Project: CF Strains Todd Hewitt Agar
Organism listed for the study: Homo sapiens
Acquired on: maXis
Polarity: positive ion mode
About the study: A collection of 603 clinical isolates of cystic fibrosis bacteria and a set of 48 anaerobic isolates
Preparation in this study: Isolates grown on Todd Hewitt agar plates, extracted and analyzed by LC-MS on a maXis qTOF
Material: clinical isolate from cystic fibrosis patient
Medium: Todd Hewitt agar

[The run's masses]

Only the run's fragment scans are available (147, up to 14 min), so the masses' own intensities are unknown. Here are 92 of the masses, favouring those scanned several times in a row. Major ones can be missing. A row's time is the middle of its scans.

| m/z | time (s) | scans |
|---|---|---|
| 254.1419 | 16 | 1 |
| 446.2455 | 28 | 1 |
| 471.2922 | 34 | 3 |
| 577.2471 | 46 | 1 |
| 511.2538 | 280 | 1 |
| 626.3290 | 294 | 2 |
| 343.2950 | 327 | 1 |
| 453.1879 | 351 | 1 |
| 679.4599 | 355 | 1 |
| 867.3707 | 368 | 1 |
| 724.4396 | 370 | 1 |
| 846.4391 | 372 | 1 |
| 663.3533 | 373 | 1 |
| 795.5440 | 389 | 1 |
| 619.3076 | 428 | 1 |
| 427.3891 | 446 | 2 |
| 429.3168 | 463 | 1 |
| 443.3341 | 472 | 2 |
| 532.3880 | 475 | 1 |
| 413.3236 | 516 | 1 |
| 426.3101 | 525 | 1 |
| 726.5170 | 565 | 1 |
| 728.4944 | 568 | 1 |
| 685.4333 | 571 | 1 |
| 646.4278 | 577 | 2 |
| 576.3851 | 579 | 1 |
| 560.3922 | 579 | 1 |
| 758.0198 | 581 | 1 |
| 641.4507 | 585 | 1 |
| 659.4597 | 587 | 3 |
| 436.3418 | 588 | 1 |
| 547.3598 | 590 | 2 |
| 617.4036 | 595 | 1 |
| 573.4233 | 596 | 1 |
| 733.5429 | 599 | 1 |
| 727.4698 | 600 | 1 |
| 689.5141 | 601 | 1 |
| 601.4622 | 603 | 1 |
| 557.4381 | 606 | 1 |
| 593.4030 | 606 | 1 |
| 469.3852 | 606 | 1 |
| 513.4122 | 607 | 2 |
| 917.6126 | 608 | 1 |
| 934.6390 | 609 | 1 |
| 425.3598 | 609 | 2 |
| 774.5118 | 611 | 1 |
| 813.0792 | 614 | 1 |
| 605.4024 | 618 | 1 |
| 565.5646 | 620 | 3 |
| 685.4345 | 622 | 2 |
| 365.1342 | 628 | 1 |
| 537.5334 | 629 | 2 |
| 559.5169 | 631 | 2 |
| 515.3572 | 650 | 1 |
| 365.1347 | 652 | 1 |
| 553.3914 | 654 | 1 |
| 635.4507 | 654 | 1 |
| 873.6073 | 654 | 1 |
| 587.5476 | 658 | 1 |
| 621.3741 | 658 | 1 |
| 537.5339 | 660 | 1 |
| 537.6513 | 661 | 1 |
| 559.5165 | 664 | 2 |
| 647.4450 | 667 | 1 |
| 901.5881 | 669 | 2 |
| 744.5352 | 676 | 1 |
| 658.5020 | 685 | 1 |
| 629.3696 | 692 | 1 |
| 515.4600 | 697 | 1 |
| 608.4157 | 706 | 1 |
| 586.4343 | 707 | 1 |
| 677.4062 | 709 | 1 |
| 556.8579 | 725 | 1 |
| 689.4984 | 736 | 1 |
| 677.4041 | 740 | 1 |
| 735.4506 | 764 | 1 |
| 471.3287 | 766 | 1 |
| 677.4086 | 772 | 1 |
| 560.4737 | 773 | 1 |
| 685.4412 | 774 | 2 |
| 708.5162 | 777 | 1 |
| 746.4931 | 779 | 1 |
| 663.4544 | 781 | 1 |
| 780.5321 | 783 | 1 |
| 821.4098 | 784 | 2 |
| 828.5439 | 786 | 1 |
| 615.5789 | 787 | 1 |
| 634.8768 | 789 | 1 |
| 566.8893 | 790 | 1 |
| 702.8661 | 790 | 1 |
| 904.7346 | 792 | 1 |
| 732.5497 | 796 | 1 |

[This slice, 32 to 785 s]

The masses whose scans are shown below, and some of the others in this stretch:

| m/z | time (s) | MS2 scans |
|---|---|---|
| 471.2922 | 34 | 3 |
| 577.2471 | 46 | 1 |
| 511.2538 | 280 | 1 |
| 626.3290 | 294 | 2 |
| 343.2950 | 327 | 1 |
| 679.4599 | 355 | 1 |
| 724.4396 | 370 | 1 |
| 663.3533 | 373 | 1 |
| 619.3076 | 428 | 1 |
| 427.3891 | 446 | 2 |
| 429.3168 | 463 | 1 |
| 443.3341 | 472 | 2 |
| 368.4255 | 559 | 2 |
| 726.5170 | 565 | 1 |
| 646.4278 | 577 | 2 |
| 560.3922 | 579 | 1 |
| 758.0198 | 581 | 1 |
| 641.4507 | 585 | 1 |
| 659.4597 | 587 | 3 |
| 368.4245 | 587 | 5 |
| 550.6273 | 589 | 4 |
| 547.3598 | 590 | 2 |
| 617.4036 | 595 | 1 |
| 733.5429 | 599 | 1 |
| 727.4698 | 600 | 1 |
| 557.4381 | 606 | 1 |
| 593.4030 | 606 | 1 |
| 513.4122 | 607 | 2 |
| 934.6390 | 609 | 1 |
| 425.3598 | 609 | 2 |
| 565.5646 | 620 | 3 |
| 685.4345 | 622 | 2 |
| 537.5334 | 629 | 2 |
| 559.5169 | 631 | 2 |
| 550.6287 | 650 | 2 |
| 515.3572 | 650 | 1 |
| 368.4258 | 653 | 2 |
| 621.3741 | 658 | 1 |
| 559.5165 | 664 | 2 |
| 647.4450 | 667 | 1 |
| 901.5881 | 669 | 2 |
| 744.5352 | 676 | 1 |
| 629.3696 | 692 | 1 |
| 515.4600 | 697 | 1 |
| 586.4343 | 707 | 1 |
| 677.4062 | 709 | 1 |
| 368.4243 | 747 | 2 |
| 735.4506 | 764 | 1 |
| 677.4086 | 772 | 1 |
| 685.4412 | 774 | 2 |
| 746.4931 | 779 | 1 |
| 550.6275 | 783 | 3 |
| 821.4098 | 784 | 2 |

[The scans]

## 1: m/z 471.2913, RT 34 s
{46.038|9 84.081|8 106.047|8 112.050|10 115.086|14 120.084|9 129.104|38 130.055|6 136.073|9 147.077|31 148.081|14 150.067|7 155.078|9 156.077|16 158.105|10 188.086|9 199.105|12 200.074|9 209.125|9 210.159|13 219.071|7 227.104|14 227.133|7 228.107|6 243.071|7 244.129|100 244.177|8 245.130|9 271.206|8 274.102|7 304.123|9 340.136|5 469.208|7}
Ion C21H39N6O6+, likely [M+H]+ of C21H38N6O6; structure open. A better scan would help confirm this.
Peak assignments:
  m/z 304.123 C10H18N5O6+
  m/z 274.102 C10H16N3O6+
  m/z 244.177 C10H22N5O2+
  m/z 244.129 C10H18N3O4+
  m/z 243.071 C8H11N4O5+
  m/z 227.133 C6H19N4O5+
  m/z 219.071 C6H11N4O5+
  m/z 210.159 C11H20N3O+
  m/z 147.077 C5H11N2O3+
  m/z 115.086 C5H11N2O+
  m/z 112.050 C4H6N3O+
  m/z 84.081 C5H10N+
Possible structures for C21H38N6O6 [M+H]+ (probability):
  CC(C)C(NC(=O)C(N)CCCCN)C(=O)N1CCCC1C(=O)NC(CCC(N)=O)C(=O)O (in silico), p=0.14
  none of these, p=0.86

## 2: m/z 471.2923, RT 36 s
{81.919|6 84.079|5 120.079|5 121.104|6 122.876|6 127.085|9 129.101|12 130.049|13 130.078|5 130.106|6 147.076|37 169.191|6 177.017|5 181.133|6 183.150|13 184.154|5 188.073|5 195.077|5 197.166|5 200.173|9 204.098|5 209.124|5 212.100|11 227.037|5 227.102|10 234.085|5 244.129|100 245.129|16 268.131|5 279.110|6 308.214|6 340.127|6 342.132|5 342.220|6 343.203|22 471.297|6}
Ion C21H39N6O6+, likely [M+H]+ of C21H38N6O6; structure open. A better scan would help confirm this.
Peak assignments:
  m/z 245.129 C14H17N2O2+
  m/z 244.129 C10H18N3O4+
  m/z 209.124 C6H17N4O4+
  m/z 204.098 C7H14N3O4+
  m/z 195.077 C9H11N2O3+
  m/z 183.150 C10H19N2O+
  m/z 181.133 C10H17N2O+
  m/z 147.076 C5H11N2O3+
  m/z 130.049 C5H8NO3+
  m/z 129.101 C6H13N2O+
  m/z 120.079 C8H10N+
Possible structures for C21H38N6O6 [M+H]+ (probability):
  CC(C)C(NC(=O)C(N)CCCCN)C(=O)N1CCCC1C(=O)NC(CCC(N)=O)C(=O)O (in silico), p=0.14
  none of these, p=0.86

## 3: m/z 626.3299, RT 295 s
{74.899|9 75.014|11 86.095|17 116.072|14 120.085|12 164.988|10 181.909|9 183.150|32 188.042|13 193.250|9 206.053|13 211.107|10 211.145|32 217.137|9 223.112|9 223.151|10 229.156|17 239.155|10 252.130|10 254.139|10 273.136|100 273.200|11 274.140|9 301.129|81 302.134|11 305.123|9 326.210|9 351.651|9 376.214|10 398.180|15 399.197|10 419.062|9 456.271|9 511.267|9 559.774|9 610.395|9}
Ion C31H44N7O7+, likely [M+H]+ of C31H43N7O7; structure open. A better scan would help confirm this.
Peak assignments:
  m/z 376.214 C22H26N5O+
  m/z 305.123 C14H17N4O4+
  m/z 273.200 C11H25N6O2+
  m/z 252.130 C7H18N5O5+
  m/z 239.155 C16H19N2+
  m/z 223.151 C6H19N6O3+
  m/z 223.112 C16H15O+
  m/z 211.145 C11H19N2O2+
  m/z 211.107 C10H15N2O3+
  m/z 183.150 C10H19N2O+
  m/z 86.095 C5H12N+

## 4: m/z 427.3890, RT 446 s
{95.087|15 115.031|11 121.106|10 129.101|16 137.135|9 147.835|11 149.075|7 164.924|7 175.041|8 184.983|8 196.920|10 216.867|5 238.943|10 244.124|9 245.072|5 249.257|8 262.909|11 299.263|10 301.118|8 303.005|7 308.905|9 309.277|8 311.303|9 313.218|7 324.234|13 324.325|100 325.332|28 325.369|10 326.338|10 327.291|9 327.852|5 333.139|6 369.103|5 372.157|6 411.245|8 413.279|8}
Ion C25H51N2O3+, likely [M+H]+ of C25H50N2O3; structure open.
Peak assignments:
  m/z 324.325 C21H42NO+
  m/z 311.303 C19H39N2O+
  m/z 309.277 C20H37O2+
  m/z 249.257 C18H33+
  m/z 129.101 C6H13N2O+
Possible structures for C25H50N2O3 [M+H]+ (probability):
  carboxymethyl-dimethyl-[3-(octadecanoylamino)propyl]azanium, CCCCCCCCCCCCCCCCCC(=O)NCCC[N+](C)(C)CC(=O)[O-], p=0.42
  CC(C)CCCCCCCCCCCCCCC(=O)NCCC[N+](C)(C)CC(=O)[O-], p=0.08
  CC(C)CCCCCCCCCCCCCCC(=O)NCCC[N+]1([O-])CCOCC1, p=0.03
  none of these, p=0.47

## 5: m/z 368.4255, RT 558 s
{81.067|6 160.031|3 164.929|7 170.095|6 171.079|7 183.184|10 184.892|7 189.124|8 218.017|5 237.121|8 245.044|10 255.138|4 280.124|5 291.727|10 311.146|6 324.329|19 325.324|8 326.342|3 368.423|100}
Tentative composition C25H54N+. A better scan would help confirm this.

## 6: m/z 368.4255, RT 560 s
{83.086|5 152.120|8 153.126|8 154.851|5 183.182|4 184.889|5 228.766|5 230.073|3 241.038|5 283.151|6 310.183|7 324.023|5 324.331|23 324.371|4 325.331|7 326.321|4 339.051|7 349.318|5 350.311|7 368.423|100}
Tentative composition C25H54N+. A better scan would help confirm this.

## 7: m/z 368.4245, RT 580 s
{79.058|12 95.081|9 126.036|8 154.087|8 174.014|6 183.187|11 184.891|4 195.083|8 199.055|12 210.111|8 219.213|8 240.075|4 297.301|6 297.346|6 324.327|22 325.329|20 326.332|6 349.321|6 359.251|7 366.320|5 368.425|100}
Tentative composition C25H54N+. A better scan would help confirm this.

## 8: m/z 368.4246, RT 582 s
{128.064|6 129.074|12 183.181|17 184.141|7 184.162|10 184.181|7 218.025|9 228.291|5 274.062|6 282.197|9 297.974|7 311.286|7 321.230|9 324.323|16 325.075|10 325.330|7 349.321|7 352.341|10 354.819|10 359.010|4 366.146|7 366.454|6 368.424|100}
Tentative composition C25H54N+. A better scan would help confirm this.

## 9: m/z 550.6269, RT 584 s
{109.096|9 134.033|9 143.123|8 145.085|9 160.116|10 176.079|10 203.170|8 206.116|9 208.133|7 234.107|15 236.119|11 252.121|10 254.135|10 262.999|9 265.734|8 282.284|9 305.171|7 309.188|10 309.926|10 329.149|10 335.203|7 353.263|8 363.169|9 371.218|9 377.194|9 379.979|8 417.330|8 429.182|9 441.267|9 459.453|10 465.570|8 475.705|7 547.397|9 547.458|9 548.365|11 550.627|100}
Tentative composition C38H80N+. A better scan would help confirm this.

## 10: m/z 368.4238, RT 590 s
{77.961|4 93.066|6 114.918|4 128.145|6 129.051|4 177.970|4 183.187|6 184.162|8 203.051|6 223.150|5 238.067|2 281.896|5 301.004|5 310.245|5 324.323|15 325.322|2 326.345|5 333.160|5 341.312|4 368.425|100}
Tentative composition C25H54N+. A better scan would help confirm this.

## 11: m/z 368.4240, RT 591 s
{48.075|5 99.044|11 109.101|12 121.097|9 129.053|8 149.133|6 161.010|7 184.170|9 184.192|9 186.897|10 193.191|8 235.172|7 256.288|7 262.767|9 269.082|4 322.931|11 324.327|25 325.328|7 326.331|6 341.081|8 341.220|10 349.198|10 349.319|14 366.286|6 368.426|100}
Tentative composition C25H54N+. A better scan would help confirm this.

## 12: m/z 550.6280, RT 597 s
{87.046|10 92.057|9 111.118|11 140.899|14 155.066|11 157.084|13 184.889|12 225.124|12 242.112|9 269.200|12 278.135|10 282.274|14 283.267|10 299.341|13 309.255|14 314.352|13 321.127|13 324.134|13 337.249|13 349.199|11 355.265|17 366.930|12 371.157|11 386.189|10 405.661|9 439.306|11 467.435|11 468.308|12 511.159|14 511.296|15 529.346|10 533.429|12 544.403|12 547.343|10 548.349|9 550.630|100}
Tentative composition C38H80N+. Much of the strong signal is not assigned to this ion.

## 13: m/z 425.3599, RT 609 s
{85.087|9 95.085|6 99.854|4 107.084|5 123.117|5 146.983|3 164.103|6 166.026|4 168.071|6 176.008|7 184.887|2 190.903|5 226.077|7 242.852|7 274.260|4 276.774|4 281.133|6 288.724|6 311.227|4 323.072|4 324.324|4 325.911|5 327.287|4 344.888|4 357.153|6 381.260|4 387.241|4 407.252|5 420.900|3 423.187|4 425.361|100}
Fragments with one fitting formula: 123.117 C9H15+, 95.085 C7H11+.

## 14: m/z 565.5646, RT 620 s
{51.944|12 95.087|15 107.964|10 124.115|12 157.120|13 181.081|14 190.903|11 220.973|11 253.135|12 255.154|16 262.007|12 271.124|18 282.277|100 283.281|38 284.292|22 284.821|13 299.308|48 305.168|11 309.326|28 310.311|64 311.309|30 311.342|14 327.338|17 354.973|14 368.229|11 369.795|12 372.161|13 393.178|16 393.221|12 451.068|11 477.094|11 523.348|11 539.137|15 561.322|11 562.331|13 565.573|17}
Composition C36H73N2O2+; not identified further. A better scan would help confirm this.

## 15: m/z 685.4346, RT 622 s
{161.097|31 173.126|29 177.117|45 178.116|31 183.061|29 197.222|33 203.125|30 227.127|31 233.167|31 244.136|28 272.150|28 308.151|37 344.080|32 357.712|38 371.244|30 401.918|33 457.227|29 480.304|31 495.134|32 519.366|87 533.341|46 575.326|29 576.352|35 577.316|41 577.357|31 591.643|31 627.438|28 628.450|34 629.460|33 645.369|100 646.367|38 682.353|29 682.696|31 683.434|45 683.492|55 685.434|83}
Composition C42H63NaO4P+; not identified further. Another ion of the same compound would help confirm this. Much of the strong signal is not assigned to this ion.

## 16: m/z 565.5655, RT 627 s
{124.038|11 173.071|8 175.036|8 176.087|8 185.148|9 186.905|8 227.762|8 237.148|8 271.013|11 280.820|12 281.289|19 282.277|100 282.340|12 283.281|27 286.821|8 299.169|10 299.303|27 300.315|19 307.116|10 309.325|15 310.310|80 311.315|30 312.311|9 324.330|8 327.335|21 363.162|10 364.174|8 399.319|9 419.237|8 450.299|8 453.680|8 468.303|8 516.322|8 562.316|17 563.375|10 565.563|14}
Tentative composition C36H73N2O2+.
Peak assignments:
  m/z 565.563 precursor
  m/z 327.335 C20H43N2O+
  m/z 310.310 C20H40NO+
  m/z 309.325 C20H41N2+
  m/z 299.303 C18H39N2O+
  m/z 282.277 C18H36NO+
Possible structures for C36H72N2O2 [M+H]+ (probability):
  N-[2-(hexadecanoylamino)ethyl]octadecanamide, CCCCCCCCCCCCCCCCCC(=O)NCCNC(=O)CCCCCCCCCCCCCCC, p=0.31
  N-[4-(hexadecanoylamino)butyl]hexadecanamide, CCCCCCCCCCCCCCCC(=O)NCCCCNC(=O)CCCCCCCCCCCCCCC, p=0.05
  none of these, p=0.64

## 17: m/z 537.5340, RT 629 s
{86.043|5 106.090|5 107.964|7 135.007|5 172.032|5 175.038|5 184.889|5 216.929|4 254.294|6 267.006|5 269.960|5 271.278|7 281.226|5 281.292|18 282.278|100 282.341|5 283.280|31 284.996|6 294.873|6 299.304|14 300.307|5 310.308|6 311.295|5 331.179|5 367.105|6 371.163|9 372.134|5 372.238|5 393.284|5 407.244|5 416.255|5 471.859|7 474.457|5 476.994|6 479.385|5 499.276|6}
Tentative composition C34H69N2O2+.
Peak assignments:
  m/z 311.295 C20H39O2+
  m/z 310.308 C20H40NO+
  m/z 299.304 C18H39N2O+
  m/z 282.278 C18H36NO+
Possible structures for C34H68N2O2 [M+H]+ (probability):
  N-[2-(hexadecanoylamino)ethyl]hexadecanamide, CCCCCCCCCCCCCCCC(=O)NCCNC(=O)CCCCCCCCCCCCCCC, p=0.31
  none of these, p=0.69

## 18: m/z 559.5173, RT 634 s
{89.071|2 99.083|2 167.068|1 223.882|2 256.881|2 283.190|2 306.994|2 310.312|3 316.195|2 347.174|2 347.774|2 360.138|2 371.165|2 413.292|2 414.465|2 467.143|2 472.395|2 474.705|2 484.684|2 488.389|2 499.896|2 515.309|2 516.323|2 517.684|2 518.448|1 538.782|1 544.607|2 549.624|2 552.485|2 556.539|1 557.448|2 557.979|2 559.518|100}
Tentative composition C34H68N2NaO2+. Another ion of the same compound would help confirm this.

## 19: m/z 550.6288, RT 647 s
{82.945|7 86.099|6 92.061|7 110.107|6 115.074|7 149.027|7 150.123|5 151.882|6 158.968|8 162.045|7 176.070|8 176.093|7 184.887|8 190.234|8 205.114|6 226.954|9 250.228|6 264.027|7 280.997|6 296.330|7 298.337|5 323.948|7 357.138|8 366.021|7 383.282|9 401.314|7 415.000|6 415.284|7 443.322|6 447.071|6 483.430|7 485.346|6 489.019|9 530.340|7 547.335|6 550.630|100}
Tentative composition C38H80N+.

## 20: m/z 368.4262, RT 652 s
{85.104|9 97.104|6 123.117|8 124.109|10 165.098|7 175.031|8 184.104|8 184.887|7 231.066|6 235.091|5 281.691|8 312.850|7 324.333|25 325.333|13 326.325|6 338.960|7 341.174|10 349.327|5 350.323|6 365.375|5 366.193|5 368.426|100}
Tentative composition C25H54N+. A better scan would help confirm this.

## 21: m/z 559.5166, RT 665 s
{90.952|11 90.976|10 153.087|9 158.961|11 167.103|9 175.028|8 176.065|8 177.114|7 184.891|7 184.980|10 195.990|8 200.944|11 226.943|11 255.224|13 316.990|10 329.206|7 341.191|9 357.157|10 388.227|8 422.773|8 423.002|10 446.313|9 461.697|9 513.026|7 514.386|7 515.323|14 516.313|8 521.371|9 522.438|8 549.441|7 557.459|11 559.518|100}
Tentative composition C34H68N2NaO2+. Another ion of the same compound would help confirm this.

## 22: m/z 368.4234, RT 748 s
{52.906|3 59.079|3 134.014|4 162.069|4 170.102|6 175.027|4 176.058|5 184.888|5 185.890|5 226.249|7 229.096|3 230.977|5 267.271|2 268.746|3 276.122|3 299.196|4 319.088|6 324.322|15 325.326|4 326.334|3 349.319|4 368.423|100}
Tentative composition C25H54N+. A better scan would help confirm this.

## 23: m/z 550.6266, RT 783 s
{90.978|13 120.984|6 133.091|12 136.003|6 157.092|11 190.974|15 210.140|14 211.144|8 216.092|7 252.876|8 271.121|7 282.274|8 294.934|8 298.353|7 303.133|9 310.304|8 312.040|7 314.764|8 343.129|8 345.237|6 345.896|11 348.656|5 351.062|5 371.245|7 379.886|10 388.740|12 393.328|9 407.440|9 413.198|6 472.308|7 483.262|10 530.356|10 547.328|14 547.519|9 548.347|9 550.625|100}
Tentative composition C38H80N+. A better scan would help confirm this.

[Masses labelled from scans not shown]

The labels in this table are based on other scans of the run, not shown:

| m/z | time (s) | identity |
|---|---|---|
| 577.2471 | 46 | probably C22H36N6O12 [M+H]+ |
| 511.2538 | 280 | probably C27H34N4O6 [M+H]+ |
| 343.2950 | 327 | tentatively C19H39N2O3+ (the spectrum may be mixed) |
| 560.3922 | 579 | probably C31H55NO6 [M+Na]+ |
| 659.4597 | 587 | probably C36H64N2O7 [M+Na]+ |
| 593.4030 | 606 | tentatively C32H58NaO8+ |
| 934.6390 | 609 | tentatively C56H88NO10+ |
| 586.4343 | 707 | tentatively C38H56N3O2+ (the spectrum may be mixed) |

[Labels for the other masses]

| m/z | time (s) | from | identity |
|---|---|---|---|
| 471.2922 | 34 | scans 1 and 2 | probably C21H38N6O6 [M+H]+ |
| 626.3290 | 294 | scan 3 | probably C31H43N7O7 [M+H]+ |
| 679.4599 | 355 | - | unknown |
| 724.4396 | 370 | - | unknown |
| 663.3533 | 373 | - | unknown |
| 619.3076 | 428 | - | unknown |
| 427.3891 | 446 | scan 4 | probably C25H50N2O3 [M+H]+ |
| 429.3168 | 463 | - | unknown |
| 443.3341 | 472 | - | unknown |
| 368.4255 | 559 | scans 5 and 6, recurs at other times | tentatively C25H54N+ (perhaps background, or a peak's tail) |
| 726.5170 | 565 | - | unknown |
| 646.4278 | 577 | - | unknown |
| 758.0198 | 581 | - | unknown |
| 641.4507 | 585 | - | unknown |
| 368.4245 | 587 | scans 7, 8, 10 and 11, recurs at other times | tentatively C25H54N+ (perhaps background, or a peak's tail) |
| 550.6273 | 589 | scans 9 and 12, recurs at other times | tentatively C38H80N+ (perhaps background, or a peak's tail) |
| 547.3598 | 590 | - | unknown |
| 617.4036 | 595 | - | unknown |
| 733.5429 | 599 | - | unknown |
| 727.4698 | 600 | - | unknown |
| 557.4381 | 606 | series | probably an ethoxylated polymer, in a series with steps of C2H4O |
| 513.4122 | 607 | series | probably an ethoxylated polymer, in a series with steps of C2H4O |
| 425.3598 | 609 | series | probably an ethoxylated polymer, in a series with steps of C2H4O |
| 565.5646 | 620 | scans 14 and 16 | probably C36H73N2O2+ |
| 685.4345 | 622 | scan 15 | probably C42H63NaO4P+ (the spectrum may be mixed) |
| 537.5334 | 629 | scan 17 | tentatively C34H69N2O2+ |
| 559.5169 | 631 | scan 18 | tentatively C34H68N2NaO2+ |
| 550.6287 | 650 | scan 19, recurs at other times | tentatively C38H80N+ (perhaps background, or a peak's tail) |
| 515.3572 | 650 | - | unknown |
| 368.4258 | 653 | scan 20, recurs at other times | tentatively C25H54N+ (perhaps background, or a peak's tail) |
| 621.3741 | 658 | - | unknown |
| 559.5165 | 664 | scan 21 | tentatively C34H68N2NaO2+ |
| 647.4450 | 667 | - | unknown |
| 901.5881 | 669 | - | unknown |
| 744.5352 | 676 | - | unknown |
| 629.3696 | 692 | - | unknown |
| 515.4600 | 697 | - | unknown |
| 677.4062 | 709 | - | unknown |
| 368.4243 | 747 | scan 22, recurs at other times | tentatively C25H54N+ (perhaps background, or a peak's tail) |
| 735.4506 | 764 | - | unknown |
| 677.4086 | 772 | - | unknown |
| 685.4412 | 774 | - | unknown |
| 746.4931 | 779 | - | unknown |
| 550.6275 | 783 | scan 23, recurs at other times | tentatively C38H80N+ (perhaps background, or a peak's tail) |
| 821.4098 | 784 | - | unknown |